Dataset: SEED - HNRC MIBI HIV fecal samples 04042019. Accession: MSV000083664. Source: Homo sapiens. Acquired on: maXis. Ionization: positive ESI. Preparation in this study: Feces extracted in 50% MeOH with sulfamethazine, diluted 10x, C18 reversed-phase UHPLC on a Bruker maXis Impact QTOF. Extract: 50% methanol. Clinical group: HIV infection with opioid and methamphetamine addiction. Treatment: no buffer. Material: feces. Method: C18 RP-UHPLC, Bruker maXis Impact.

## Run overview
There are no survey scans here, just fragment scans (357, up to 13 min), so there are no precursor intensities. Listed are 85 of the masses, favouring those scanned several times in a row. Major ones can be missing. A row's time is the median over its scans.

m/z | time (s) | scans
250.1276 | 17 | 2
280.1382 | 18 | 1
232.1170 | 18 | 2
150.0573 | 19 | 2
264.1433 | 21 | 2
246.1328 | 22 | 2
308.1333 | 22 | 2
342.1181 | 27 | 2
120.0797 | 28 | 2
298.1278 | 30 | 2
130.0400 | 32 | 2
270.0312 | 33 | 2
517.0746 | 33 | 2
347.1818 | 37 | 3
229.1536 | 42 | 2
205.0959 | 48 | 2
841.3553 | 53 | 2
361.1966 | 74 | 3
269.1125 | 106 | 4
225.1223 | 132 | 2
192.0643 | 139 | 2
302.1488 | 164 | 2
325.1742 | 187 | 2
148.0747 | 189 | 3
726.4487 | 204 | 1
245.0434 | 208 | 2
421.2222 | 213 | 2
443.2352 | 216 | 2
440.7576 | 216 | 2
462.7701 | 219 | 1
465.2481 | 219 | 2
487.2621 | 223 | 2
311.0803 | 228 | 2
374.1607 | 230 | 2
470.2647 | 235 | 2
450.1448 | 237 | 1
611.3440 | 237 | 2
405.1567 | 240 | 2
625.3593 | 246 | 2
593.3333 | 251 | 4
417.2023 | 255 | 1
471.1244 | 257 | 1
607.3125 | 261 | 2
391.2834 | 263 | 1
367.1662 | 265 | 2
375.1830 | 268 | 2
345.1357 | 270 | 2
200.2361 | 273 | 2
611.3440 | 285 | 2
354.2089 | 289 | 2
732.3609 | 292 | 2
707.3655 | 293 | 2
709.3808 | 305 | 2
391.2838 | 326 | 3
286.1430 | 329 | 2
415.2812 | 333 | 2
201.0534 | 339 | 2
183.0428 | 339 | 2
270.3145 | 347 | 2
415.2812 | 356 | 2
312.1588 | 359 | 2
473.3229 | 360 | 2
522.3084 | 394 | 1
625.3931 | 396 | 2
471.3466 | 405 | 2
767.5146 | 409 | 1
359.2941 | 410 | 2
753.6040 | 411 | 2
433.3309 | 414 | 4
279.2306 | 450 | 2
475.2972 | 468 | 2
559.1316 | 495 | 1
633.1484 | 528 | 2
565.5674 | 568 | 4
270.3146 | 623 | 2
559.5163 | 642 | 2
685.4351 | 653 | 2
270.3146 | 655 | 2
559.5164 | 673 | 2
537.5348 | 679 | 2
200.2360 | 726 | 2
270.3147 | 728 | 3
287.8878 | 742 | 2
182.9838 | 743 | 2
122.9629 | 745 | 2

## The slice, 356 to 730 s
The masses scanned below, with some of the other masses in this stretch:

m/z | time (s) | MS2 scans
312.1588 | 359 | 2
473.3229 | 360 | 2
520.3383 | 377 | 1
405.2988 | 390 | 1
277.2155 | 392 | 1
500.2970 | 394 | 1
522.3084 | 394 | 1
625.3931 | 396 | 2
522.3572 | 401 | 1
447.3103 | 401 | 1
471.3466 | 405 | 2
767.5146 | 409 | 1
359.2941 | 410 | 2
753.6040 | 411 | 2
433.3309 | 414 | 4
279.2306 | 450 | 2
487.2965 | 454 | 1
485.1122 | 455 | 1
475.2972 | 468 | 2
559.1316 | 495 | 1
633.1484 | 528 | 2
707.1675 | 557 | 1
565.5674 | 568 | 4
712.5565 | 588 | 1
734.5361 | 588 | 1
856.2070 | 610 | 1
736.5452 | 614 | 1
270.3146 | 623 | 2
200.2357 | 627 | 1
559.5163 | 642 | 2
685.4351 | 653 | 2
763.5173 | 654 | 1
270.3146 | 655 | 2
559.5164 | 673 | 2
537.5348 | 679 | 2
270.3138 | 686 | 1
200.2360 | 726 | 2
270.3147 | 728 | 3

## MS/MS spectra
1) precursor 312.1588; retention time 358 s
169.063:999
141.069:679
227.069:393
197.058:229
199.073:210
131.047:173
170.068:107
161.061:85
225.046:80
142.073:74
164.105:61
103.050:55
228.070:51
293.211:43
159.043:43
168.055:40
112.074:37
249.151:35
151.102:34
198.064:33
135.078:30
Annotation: Composition C19H22NO3+; not identified further. (p = 1.00). Class: Benzodioxoles.
Peaks: 141.069 C11H9+; 159.043 C10H7O2+; 164.105 C10H14NO+; 169.063 C12H9O+; 197.058 C13H9O2+; 199.073 C13H11O2+; 227.069 C14H11O3+ (C5H11N lost)

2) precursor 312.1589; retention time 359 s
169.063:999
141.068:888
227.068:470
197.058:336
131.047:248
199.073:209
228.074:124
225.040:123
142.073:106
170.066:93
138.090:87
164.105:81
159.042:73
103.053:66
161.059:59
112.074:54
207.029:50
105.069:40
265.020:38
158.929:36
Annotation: Composition C19H22NO3+; not identified further. (p = 1.00). Class: Benzodioxoles.
Peaks: 103.053 C8H7+; 138.090 C8H12NO+; 141.068 C11H9+; 159.042 C10H7O2+; 161.059 C10H9O2+; 164.105 C10H14NO+; 169.063 C12H9O+; 197.058 C13H9O2+; 199.073 C13H11O2+; 227.068 C14H11O3+ (C5H11N lost)

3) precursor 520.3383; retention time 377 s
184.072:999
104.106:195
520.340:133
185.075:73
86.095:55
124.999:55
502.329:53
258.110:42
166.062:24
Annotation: LPC 18:2, C26H50NO7P, [M+H]+; lysophosphatidylcholine by its class-specific fragments. Double-bond position and branching are not determined.
Peaks: 86.095 C5H12N+; 104.106 C5H14NO+; 124.999 C2H6O4P+; 184.072 C5H15NO4P+; 258.110 C15H16NO3+; 520.340 C26H51NO7P+ (precursor)

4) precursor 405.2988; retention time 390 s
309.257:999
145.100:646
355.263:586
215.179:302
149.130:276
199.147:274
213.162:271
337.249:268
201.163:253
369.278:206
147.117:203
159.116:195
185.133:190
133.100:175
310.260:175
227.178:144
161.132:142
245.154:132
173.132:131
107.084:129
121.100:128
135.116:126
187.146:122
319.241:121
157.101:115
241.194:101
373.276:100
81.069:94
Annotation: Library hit: methyl (3alpha)-3-hydroxy-12-oxocholan-24-oate; C25H40O4; [M+H]+; COC(=O)CCC(C)C1CCC2C3CCC4CC(O)CCC4(C)C3CC(=O)C12C. Belongs to Lipids and lipid-like molecules / Steroids and steroid derivatives.
Peaks: 81.069 C6H9+; 107.084 C8H11+; 121.100 C9H13+; 133.100 C10H13+; 135.116 C10H15+; 145.100 C11H13+; 149.130 C11H17+; 157.101 C12H13+; 159.116 C12H15+; 161.132 C12H17+; 173.132 C13H17+; 187.146 C14H19+; 199.147 C15H19+; 201.163 C15H21+; 213.162 C16H21+; 227.178 C17H23+; 241.194 C18H25+; 309.257 C23H33+; 319.241 C24H31+; 337.249 C24H33O+; 369.278 C25H37O2+ (2 H2O lost)

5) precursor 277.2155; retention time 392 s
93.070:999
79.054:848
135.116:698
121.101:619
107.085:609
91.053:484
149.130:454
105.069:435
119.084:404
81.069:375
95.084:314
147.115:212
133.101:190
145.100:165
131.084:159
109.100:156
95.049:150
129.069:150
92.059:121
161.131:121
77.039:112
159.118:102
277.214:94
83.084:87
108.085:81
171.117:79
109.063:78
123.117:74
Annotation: Composition C18H29O2+; not identified further. (p = 1.00).
Peaks: 77.039 C6H5+; 79.054 C6H7+; 81.069 C6H9+; 83.084 C6H11+; 91.053 C7H7+; 93.070 C7H9+; 95.049 C6H7O+; 95.084 C7H11+; 105.069 C8H9+; 107.085 C8H11+; 109.063 C7H9O+; 109.100 C8H13+; 119.084 C9H11+; 121.101 C9H13+; 123.117 C9H15+; 129.069 C10H9+; 131.084 C10H11+; 135.116 C10H15+; 145.100 C11H13+; 147.115 C11H15+; 161.131 C12H17+; 277.214 C18H29O2+ (precursor)

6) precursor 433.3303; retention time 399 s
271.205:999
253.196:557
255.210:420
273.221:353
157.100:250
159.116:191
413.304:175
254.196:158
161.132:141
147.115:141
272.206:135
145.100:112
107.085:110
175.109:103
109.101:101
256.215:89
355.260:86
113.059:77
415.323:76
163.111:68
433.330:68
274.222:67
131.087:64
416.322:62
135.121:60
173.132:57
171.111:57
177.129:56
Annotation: Ion C27H45O4+, likely [M+H]+ of C27H44O4; structure open. (p = 0.94).
Peaks: 107.085 C8H11+; 113.059 C6H9O2+; 145.100 C11H13+; 147.115 C11H15+; 157.100 C12H13+; 159.116 C12H15+; 161.132 C12H17+; 163.111 C11H15O+; 255.210 C19H27+; 271.205 C19H27O+; 273.221 C19H29O+; 355.260 C24H35O2+; 433.330 C27H45O4+ (precursor)

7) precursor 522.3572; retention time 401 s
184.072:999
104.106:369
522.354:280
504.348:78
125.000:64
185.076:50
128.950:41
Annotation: Lipid: LPC 18:1 (C26H52NO7P, [M+H]+).
Peaks: 104.106 C5H14NO+; 184.072 C5H15NO4P+; 522.354 C26H53NO7P+ (precursor)

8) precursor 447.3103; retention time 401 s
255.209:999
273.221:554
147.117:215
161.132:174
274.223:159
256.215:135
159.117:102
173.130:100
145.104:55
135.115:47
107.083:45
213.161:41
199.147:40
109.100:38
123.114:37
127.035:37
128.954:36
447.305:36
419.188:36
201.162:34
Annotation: Ion formula probably C27H43O5+. Another ion of the same compound would help confirm this. (p = 0.68).
Peaks: 135.115 C10H15+; 159.117 C12H15+; 161.132 C12H17+; 173.130 C13H17+; 213.161 C16H21+; 255.209 C19H27+; 256.215 C19H28+•; 447.305 C27H43O5+ (precursor)

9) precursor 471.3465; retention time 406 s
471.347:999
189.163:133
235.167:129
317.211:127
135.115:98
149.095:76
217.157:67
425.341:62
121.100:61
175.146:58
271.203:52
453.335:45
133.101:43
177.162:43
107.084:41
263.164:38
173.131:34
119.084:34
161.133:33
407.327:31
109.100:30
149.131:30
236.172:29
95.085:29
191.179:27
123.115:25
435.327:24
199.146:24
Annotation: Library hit: Enoxolone; C30H46O4; [M+H]+; CC1(C(=O)O)CCC2(C)CCC3(C)C(=C2C1)CC(=O)C1C2(C)CCC(O)C(C)(C)C2CCC13C. Ambiguous: CC1(C(=O)O)CCC2(C)CCC3(C)C(=CC(=O)C4C5(C)CCC(O)C(C)(C)C5CCC43C)C2C1 fits too.
Peaks: 95.085 C7H11+; 107.084 C8H11+; 109.100 C8H13+; 119.084 C9H11+; 121.100 C9H13+; 123.115 C9H15+; 133.101 C10H13+; 135.115 C10H15+; 149.095 C10H13O+; 149.131 C11H17+; 173.131 C13H17+; 175.146 C13H19+; 177.162 C13H21+; 189.163 C14H21+; 191.179 C14H23+; 199.146 C15H19+; 217.157 C15H21O+; 235.167 C15H23O2+; 271.203 C19H27O+; 407.327 C29H43O+ (CH2O2 + H2O lost); 453.335 C30H45O3+ (H2O lost); 471.347 C30H47O4+ (precursor)

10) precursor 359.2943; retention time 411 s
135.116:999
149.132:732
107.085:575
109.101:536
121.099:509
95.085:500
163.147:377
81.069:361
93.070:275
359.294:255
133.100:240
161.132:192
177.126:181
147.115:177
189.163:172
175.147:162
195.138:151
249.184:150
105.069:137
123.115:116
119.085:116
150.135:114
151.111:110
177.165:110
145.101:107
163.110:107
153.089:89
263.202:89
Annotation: Composition C24H39O2+; not identified further. (p = 1.00). Class: Steroids and steroid derivatives.
Peaks: 81.069 C6H9+; 93.070 C7H9+; 95.085 C7H11+; 105.069 C8H9+; 107.085 C8H11+; 109.101 C8H13+; 119.085 C9H11+; 121.099 C9H13+; 123.115 C9H15+; 133.100 C10H13+; 135.116 C10H15+; 145.101 C11H13+; 147.115 C11H15+; 149.132 C11H17+; 151.111 C10H15O+; 153.089 C9H13O2+; 161.132 C12H17+; 163.110 C11H15O+; 163.147 C12H19+; 175.147 C13H19+; 177.126 C12H17O+; 189.163 C14H21+; 249.184 C16H25O2+; 359.294 C24H39O2+ (precursor)

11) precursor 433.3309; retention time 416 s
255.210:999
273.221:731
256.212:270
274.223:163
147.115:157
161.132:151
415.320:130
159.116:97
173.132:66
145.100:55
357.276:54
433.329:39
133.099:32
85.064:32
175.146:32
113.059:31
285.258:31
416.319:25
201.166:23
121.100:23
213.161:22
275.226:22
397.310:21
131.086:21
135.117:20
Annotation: Composition C27H45O4+; not identified further. (p = 1.00).
Peaks: 145.100 C11H13+; 147.115 C11H15+; 159.116 C12H15+; 161.132 C12H17+; 173.132 C13H17+; 255.210 C19H27+; 273.221 C19H29O+; 357.276 C24H37O2+ (C3H8O2 lost); 415.320 C27H43O3+ (H2O lost); 433.329 C27H45O4+ (precursor)

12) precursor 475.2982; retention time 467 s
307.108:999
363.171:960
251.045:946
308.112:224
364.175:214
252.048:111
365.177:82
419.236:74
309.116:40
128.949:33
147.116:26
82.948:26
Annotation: Ion C28H44O4P+, likely [M+H]+ of C28H43O4P; structure open. (p = 0.90). Class: Organic phosphoric acids and derivatives.
Peaks: 251.045 C12H12O4P+; 307.108 C16H20O4P+; 363.171 C20H28O4P+

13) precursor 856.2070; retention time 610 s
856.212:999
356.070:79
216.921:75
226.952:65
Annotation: Reads as siloxane background ion. A better scan would help confirm this. (p = 0.93)

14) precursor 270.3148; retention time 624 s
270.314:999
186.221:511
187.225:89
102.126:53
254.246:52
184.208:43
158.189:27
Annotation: Composition C18H40N+; not identified further. (p = 1.00). Class: Organonitrogen compounds.
Peaks: 102.126 C6H16N+; 158.189 C10H24N+; 186.221 C12H28N+ (C6H12 lost); 270.314 C18H40N+ (precursor)

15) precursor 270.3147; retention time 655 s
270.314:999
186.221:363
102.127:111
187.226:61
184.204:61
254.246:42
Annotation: Composition C18H40N+; not identified further. (p = 1.00). Class: Organonitrogen compounds.
Peaks: 102.127 C6H16N+; 184.204 C12H26N+ (C6H14 lost); 186.221 C12H28N+ (C6H12 lost); 270.314 C18H40N+ (precursor)

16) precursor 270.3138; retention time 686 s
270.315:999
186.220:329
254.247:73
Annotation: Composition C18H40N+; not identified further. (p = 0.93). Class: Organonitrogen compounds.
Peaks: 186.220 C12H28N+ (C6H12 lost); 270.315 C18H40N+ (precursor)

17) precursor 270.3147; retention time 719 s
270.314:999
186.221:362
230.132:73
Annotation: Composition C18H40N+; not identified further. A better scan would help confirm this.

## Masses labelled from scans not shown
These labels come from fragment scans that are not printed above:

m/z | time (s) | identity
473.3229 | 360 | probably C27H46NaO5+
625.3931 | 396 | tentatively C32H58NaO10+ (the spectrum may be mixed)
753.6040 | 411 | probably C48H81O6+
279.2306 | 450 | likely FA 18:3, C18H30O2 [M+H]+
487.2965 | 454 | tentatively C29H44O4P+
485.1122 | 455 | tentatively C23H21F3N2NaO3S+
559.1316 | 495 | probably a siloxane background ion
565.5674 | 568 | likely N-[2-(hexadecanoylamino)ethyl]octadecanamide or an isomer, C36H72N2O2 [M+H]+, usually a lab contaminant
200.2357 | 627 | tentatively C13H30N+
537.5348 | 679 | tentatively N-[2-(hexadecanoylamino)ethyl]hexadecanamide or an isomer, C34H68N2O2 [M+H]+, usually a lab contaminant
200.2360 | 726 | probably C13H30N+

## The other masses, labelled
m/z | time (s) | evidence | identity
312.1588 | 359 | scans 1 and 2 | C19H22NO3+
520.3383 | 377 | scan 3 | LPC 18:2, C26H50NO7P [M+H]+
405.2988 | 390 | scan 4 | putatively methyl (3alpha)-3-hydroxy-12-oxocholan-24-oate, C25H40O4 [M+H]+
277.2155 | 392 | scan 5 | C18H29O2+
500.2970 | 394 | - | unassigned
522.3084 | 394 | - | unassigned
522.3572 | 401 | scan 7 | LPC 18:1, C26H52NO7P [M+H]+
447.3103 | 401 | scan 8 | tentatively C27H43O5+
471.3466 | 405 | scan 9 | putatively Enoxolone or an isomer, C30H46O4 [M+H]+
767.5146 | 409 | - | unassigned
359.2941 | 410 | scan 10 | C24H39O2+
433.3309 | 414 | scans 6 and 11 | probably C27H44O4 [M+H]+
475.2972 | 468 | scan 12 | probably C28H43O4P [M+H]+
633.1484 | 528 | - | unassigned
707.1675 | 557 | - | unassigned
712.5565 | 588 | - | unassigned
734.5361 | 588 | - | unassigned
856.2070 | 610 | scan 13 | probably a siloxane background ion
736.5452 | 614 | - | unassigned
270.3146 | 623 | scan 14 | C18H40N+
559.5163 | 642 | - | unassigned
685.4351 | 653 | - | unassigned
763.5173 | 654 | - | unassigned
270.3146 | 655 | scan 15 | C18H40N+
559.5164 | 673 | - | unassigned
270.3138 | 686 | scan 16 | C18H40N+
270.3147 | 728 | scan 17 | probably C18H40N+